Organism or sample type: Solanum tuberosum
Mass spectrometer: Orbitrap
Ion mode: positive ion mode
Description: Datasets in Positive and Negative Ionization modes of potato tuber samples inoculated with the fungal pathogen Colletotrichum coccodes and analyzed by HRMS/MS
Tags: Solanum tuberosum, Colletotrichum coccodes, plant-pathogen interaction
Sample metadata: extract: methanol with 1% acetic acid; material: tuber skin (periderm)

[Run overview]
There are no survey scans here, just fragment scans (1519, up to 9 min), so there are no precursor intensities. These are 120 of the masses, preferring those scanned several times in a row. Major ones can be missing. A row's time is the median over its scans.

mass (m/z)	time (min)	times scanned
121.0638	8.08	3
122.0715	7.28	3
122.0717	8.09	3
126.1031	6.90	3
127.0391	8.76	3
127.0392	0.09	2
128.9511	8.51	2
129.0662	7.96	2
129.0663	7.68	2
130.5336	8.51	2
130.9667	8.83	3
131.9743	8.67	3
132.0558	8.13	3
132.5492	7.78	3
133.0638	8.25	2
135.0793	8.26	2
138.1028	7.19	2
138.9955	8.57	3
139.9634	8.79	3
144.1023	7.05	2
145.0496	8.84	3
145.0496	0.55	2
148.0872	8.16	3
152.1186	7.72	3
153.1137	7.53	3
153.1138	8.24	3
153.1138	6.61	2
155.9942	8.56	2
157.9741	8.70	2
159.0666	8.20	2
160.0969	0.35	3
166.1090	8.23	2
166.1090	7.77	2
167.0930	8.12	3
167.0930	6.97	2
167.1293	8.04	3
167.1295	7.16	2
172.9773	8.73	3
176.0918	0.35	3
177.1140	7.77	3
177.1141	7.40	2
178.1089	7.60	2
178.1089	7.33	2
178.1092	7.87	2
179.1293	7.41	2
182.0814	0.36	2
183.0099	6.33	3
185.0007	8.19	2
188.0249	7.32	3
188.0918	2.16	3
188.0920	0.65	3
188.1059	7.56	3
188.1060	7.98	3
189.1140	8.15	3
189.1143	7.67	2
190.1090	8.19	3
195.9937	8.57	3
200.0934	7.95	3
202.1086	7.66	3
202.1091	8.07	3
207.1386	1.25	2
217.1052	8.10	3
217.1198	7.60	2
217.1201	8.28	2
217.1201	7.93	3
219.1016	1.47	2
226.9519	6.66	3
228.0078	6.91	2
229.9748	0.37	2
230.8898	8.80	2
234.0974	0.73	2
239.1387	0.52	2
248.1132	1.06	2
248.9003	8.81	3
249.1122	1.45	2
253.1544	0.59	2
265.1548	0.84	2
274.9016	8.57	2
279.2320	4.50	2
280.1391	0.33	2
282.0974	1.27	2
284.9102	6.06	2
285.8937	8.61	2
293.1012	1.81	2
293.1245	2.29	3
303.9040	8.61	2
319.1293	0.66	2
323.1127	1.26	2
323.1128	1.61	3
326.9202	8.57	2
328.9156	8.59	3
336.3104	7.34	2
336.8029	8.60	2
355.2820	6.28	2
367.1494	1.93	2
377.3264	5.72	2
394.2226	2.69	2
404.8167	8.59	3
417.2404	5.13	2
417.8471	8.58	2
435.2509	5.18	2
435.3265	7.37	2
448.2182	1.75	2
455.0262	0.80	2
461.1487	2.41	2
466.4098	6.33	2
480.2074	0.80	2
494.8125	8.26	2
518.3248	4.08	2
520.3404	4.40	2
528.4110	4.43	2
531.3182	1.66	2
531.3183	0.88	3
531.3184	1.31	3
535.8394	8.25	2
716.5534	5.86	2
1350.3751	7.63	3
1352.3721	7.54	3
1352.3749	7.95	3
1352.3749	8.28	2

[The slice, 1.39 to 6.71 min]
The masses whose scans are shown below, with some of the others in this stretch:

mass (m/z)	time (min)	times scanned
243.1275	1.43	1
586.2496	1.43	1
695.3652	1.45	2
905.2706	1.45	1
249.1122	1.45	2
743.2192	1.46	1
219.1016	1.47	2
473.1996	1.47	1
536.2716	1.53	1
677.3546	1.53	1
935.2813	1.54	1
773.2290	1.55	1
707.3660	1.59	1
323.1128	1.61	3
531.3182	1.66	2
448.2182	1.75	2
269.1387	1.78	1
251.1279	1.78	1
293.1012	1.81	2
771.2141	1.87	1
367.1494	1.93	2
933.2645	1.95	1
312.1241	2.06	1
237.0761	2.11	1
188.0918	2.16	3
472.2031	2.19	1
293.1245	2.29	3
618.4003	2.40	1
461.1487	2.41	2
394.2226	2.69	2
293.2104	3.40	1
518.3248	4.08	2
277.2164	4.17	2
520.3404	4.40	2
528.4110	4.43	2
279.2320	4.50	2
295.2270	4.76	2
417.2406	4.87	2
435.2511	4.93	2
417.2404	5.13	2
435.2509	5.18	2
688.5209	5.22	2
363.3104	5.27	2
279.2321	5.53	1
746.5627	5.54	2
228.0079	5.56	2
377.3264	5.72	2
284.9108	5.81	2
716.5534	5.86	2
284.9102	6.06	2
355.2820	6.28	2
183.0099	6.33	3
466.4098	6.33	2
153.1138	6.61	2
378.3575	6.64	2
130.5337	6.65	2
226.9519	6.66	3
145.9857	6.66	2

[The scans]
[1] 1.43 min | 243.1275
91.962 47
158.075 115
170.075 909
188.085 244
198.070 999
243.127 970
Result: Likely formula C10H18N4OS ([M+H]+, ion C10H19N4OS+). Confidence 1.00.
Annotated peaks:
158.075 C6H12N3S+ loss of C4H7NO
170.075 C7H12N3S+ loss of C3H7NO
188.085 C7H14N3OS+ loss of C3H5N
198.070 C8H12N3OS+ loss of C2H7N
243.127 C10H19N4OS+ precursor
Ranked candidates for C10H18N4OS [M+H]+:
CCNC(=O)CSc1n[nH]c(C(C)(C)C)n1, p=0.31
CN(C)C(=O)CSc1n[nH]c(C(C)(C)C)n1, p=0.25
none of these, p=0.44

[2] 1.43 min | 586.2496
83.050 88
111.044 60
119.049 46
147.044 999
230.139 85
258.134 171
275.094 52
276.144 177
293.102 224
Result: Likely formula C27H39NO13 ([M+H]+, ion C27H40NO13+). Confidence 0.96.
Annotated peaks:
83.050 C5H7O+
111.044 C6H7O2+
119.049 C8H7O+
147.044 C9H7O2+
230.139 C11H20NO4+
258.134 C12H20NO5+
276.144 C12H22NO6+
293.102 C15H17O6+

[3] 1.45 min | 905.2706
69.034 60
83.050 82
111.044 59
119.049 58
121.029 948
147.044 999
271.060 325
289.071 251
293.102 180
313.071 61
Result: Likely formula C42H48O22 ([M+H]+, ion C42H49O22+). Confidence 0.94.
Annotated peaks:
69.034 C4H5O+
83.050 C5H7O+
111.044 C6H7O2+
119.049 C8H7O+
121.029 C7H5O2+
147.044 C9H7O2+
271.060 C15H11O5+
289.071 C15H13O6+
293.102 C15H17O6+
313.071 C17H13O6+

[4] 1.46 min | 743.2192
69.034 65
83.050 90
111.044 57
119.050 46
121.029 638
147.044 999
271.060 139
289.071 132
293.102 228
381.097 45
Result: Likely formula C36H38O17 ([M+H]+, ion C36H39O17+). Confidence 0.84.
Annotated peaks:
69.034 C4H5O+
83.050 C5H7O+
111.044 C6H7O2+
119.050 C8H7O+
121.029 C7H5O2+
147.044 C9H7O2+
271.060 C15H11O5+
289.071 C15H13O6+
293.102 C15H17O6+
381.097 C21H17O7+

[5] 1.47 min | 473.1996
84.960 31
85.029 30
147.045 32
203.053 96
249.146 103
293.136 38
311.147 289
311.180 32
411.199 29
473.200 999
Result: Likely formula C20H34O11 ([M+Na]+, ion C20H34NaO11+). Confidence 0.94.
Annotated peaks:
85.029 C4H5O2+
147.045 C9H7O2+
203.053 C6H12NaO6+
249.146 C13H22NaO3+
293.136 C14H22NaO5+
311.147 C14H24NaO6+
411.199 C19H32NaO8+ loss of CH2O3
473.200 C20H34NaO11+ precursor

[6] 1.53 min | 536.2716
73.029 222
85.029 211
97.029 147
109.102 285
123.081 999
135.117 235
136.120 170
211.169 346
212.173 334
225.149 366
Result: Likely formula C24H38O12 ([M+NH4]+, ion C24H42NO12+). Confidence 0.90.
Annotated peaks:
73.029 C3H5O2+
85.029 C4H5O2+
97.029 C5H5O2+
109.102 C8H13+
123.081 C8H11O+
135.117 C10H15+
211.169 C13H23O2+
225.149 C13H21O3+

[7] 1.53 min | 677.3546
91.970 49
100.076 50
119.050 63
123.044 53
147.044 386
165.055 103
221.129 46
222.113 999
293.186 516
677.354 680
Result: Likely formula C37H48N4O8 ([M+H]+, ion C37H49N4O8+). Confidence 0.97.
Annotated peaks:
100.076 C5H10NO+
119.050 C8H7O+
123.044 C7H7O2+
147.044 C9H7O2+
165.055 C9H9O3+
221.129 C12H17N2O2+
222.113 C12H16NO3+
293.186 C16H25N2O3+
677.354 C37H49N4O8+ precursor

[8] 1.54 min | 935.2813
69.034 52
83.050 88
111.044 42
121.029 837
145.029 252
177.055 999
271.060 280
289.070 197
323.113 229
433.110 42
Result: The ion is C43H51O23+. Confidence 0.92.
Annotated peaks:
69.034 C4H5O+
83.050 C5H7O+
111.044 C6H7O2+
121.029 C7H5O2+
145.029 C9H5O2+
177.055 C10H9O3+
271.060 C15H11O5+
289.070 C15H13O6+
323.113 C16H19O7+

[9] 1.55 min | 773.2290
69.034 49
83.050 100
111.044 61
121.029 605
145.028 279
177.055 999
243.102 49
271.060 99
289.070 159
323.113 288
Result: Best ion formula, uncertain: C37H41O18+. Confidence 0.74.
Annotated peaks:
69.034 C4H5O+
83.050 C5H7O+
111.044 C6H7O2+
121.029 C7H5O2+
145.028 C9H5O2+
177.055 C10H9O3+
243.102 C15H15O3+
271.060 C15H11O5+
323.113 C16H19O7+

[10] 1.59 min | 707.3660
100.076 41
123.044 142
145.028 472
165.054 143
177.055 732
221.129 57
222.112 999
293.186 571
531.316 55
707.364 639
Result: Likely formula C38H50N4O9 ([M+H]+, ion C38H51N4O9+). Confidence 0.99.
Annotated peaks:
100.076 C5H10NO+
123.044 C7H7O2+
145.028 C9H5O2+
165.054 C9H9O3+
177.055 C10H9O3+
221.129 C12H17N2O2+
222.112 C12H16NO3+
293.186 C16H25N2O3+
707.364 C38H51N4O9+ precursor
Ranked candidates for C38H50N4O9 [M+H]+:
COc1cc(C=CC(=O)N(CCCCNCCCNC(=O)CCc2ccc(O)c(O)c2)CCCNC(=O)CCc2ccc(O)c(O)c2)ccc1O (in silico), p=0.08
COc1cc(C=CC(=O)NCCCN(CCCCNCCCNC(=O)CCc2ccc(O)c(O)c2)C(=O)CCc2ccc(O)c(O)c2)ccc1O (in silico), p=0.05
none of these, p=0.87

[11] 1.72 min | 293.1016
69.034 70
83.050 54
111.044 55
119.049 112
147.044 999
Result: The ion is C15H17O6+. Confidence 0.99.
Annotated peaks:
69.034 C4H5O+
83.050 C5H7O+
111.044 C6H7O2+
119.049 C8H7O+
147.044 C9H7O2+

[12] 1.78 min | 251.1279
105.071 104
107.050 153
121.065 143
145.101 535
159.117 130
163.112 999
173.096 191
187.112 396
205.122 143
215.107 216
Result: The ion is C14H19O4+. Confidence 1.00.
Annotated peaks:
105.071 C8H9+
107.050 C7H7O+
121.065 C8H9O+
145.101 C11H13+
159.117 C12H15+ loss of C2H4O4
163.112 C11H15O+ loss of C3H4O3
173.096 C12H13O+ loss of C2H6O3
187.112 C13H15O+ loss of CH2O2 + H2O
205.122 C13H17O2+ loss of CH2O2
215.107 C14H15O2+ loss of 2 H2O

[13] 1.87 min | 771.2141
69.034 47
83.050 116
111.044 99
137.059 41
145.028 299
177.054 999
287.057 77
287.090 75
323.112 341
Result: The ion is C37H39O18+. Confidence 0.99.
Annotated peaks:
69.034 C4H5O+
83.050 C5H7O+
111.044 C6H7O2+
137.059 C8H9O2+
145.028 C9H5O2+
177.054 C10H9O3+
323.112 C16H19O7+

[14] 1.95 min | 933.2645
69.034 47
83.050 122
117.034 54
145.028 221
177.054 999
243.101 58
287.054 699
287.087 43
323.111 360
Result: The ion is C43H49O23+. Confidence 1.00. Class: Flavonoids.
Annotated peaks:
69.034 C4H5O+
83.050 C5H7O+
117.034 C8H5O+
145.028 C9H5O2+
177.054 C10H9O3+

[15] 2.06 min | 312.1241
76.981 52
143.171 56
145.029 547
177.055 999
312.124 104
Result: Best ion formula, uncertain: C18H18NO4+. This scan alone may not settle the call. Confidence 0.85.
Annotated peaks:
145.029 C9H5O2+
177.055 C10H9O3+
312.124 C18H18NO4+ precursor

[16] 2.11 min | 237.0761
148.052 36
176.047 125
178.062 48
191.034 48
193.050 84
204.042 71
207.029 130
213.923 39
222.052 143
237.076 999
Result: [M+H]+ of C12H12O5. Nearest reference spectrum 6,7,8-trimethoxychromen-2-one, COc1cc2ccc(=O)oc2c(OC)c1OC; the fit is partial, so an isomer is as likely.
Annotated peaks:
148.052 C9H8O2+•
176.047 C10H8O3+•
178.062 C10H10O3+•
193.050 C10H9O4+ loss of C2H4O
204.042 C11H8O4+•
207.029 C10H7O5+ loss of C2H6
222.052 C11H10O5+•
237.076 C12H13O5+ precursor

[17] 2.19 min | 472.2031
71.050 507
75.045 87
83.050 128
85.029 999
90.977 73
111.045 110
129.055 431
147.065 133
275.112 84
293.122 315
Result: The ion is C18H34NO13+. Confidence 0.94.
Annotated peaks:
71.050 C4H7O+
75.045 C3H7O2+
83.050 C5H7O+
85.029 C4H5O2+
111.045 C6H7O2+
129.055 C6H9O3+
147.065 C6H11O4+
275.112 C12H19O7+

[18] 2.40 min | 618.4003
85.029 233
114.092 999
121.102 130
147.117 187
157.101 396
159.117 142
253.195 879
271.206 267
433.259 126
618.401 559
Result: Likely formula C35H55NO8 ([M+H]+, ion C35H56NO8+). Confidence 0.98. Class: Steroids and steroid derivatives.
Annotated peaks:
85.029 C4H5O2+
114.092 C6H12NO+
121.102 C9H13+
147.117 C11H15+
157.101 C12H13+
159.117 C12H15+
253.195 C19H25+
271.206 C19H27O+
433.259 C25H37O6+
618.401 C35H56NO8+ precursor
Ranked candidates for C35H55NO8 [M+H]+:
CC(=O)N1CC(C)CCC12OC1CC3C4CC=C5CC(OC6OC(CO)C(O)C(O)C6O)CCC5(C)C4CCC3(C)C1C2C (in silico), p=0.21
none of these, p=0.79

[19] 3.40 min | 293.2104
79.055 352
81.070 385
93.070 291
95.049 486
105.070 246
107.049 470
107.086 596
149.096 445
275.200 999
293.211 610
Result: Likely formula C18H28O3 ([M+H]+, ion C18H29O3+). Confidence 0.78.
Annotated peaks:
79.055 C6H7+
81.070 C6H9+
93.070 C7H9+
95.049 C6H7O+
105.070 C8H9+
107.049 C7H7O+
107.086 C8H11+
149.096 C10H13O+
293.211 C18H29O3+ precursor

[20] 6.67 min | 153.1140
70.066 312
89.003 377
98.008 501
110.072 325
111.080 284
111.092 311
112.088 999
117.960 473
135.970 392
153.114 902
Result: The ion is C7H13N4+. Confidence 0.94.
Annotated peaks:
70.066 C4H8N+ loss of C3H5N3
110.072 C5H8N3+ loss of C2H5N
111.092 C6H11N2+ loss of CH2N2
112.088 C5H10N3+ loss of C2H3N
153.114 C7H13N4+ precursor

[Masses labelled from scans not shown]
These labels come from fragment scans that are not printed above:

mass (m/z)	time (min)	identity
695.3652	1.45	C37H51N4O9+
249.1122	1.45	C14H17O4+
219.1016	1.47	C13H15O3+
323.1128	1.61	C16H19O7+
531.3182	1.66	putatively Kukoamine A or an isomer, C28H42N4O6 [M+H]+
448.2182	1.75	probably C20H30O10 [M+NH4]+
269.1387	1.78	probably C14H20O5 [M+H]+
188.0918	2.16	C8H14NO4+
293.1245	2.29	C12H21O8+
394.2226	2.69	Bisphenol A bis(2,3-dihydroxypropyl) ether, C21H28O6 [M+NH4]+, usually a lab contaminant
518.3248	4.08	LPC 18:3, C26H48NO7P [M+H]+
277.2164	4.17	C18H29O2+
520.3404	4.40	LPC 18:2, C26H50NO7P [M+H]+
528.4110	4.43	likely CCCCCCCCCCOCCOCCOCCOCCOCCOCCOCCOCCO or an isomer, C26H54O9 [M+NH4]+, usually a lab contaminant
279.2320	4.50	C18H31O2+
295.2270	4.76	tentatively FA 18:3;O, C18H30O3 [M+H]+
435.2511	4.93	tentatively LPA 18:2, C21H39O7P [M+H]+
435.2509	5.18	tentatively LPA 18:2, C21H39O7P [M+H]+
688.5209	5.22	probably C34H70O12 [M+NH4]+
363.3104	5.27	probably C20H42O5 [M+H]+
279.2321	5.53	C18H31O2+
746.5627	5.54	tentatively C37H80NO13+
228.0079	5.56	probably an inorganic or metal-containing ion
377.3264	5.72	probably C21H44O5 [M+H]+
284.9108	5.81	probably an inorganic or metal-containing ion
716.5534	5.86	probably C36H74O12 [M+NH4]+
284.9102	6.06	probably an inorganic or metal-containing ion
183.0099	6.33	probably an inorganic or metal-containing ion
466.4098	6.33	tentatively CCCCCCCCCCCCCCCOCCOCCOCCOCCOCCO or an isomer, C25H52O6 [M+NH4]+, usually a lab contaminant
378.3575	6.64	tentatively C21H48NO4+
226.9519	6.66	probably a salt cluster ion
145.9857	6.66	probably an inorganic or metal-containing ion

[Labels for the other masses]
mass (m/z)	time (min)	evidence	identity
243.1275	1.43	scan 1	probably C10H18N4OS [M+H]+
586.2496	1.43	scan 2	probably C27H39NO13 [M+H]+
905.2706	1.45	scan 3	probably C42H48O22 [M+H]+
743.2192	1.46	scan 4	probably C36H38O17 [M+H]+
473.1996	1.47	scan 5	probably C20H34O11 [M+Na]+
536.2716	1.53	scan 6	probably C24H38O12 [M+NH4]+
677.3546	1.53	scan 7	probably C37H48N4O8 [M+H]+
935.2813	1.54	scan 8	C43H51O23+
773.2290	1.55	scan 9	tentatively C37H41O18+
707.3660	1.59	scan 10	probably C38H50N4O9 [M+H]+
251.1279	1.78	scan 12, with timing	probably [M+H-H2O]+ of the molecule that gives 269.1387 (C14H20O5)
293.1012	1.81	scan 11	C15H17O6+
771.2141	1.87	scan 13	C37H39O18+
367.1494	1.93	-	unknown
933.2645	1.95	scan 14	C43H49O23+
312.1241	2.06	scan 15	tentatively C18H18NO4+
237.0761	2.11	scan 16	tentatively 6,7,8-trimethoxychromen-2-one or an isomer, C12H12O5 [M+H]+
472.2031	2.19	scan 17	C18H34NO13+
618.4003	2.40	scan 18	probably C35H55NO8 [M+H]+
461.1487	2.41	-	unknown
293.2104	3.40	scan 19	probably C18H28O3 [M+H]+
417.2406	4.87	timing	probably [M+H-H2O]+ of the molecule that gives 435.2511 (tentatively LPA 18:2)
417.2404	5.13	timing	probably [M+H-H2O]+ of the molecule that gives 435.2509 (tentatively LPA 18:2)
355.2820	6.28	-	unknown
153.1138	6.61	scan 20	C7H13N4+
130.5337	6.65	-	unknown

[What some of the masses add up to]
- At 1.78 min, 2 masses probably come from one molecule, C14H20O5: 269.1387 [M+H]+ and 251.1279 [M+H-H2O]+.
- At 4.93 min, 2 masses probably come from one molecule, tentatively LPA 18:2 (C21H39O7P): 435.2511 [M+H]+ and 417.2406 [M+H-H2O]+.
- At 5.18 min, 2 masses probably come from one molecule, tentatively LPA 18:2 (C21H39O7P): 435.2509 [M+H]+ and 417.2404 [M+H-H2O]+.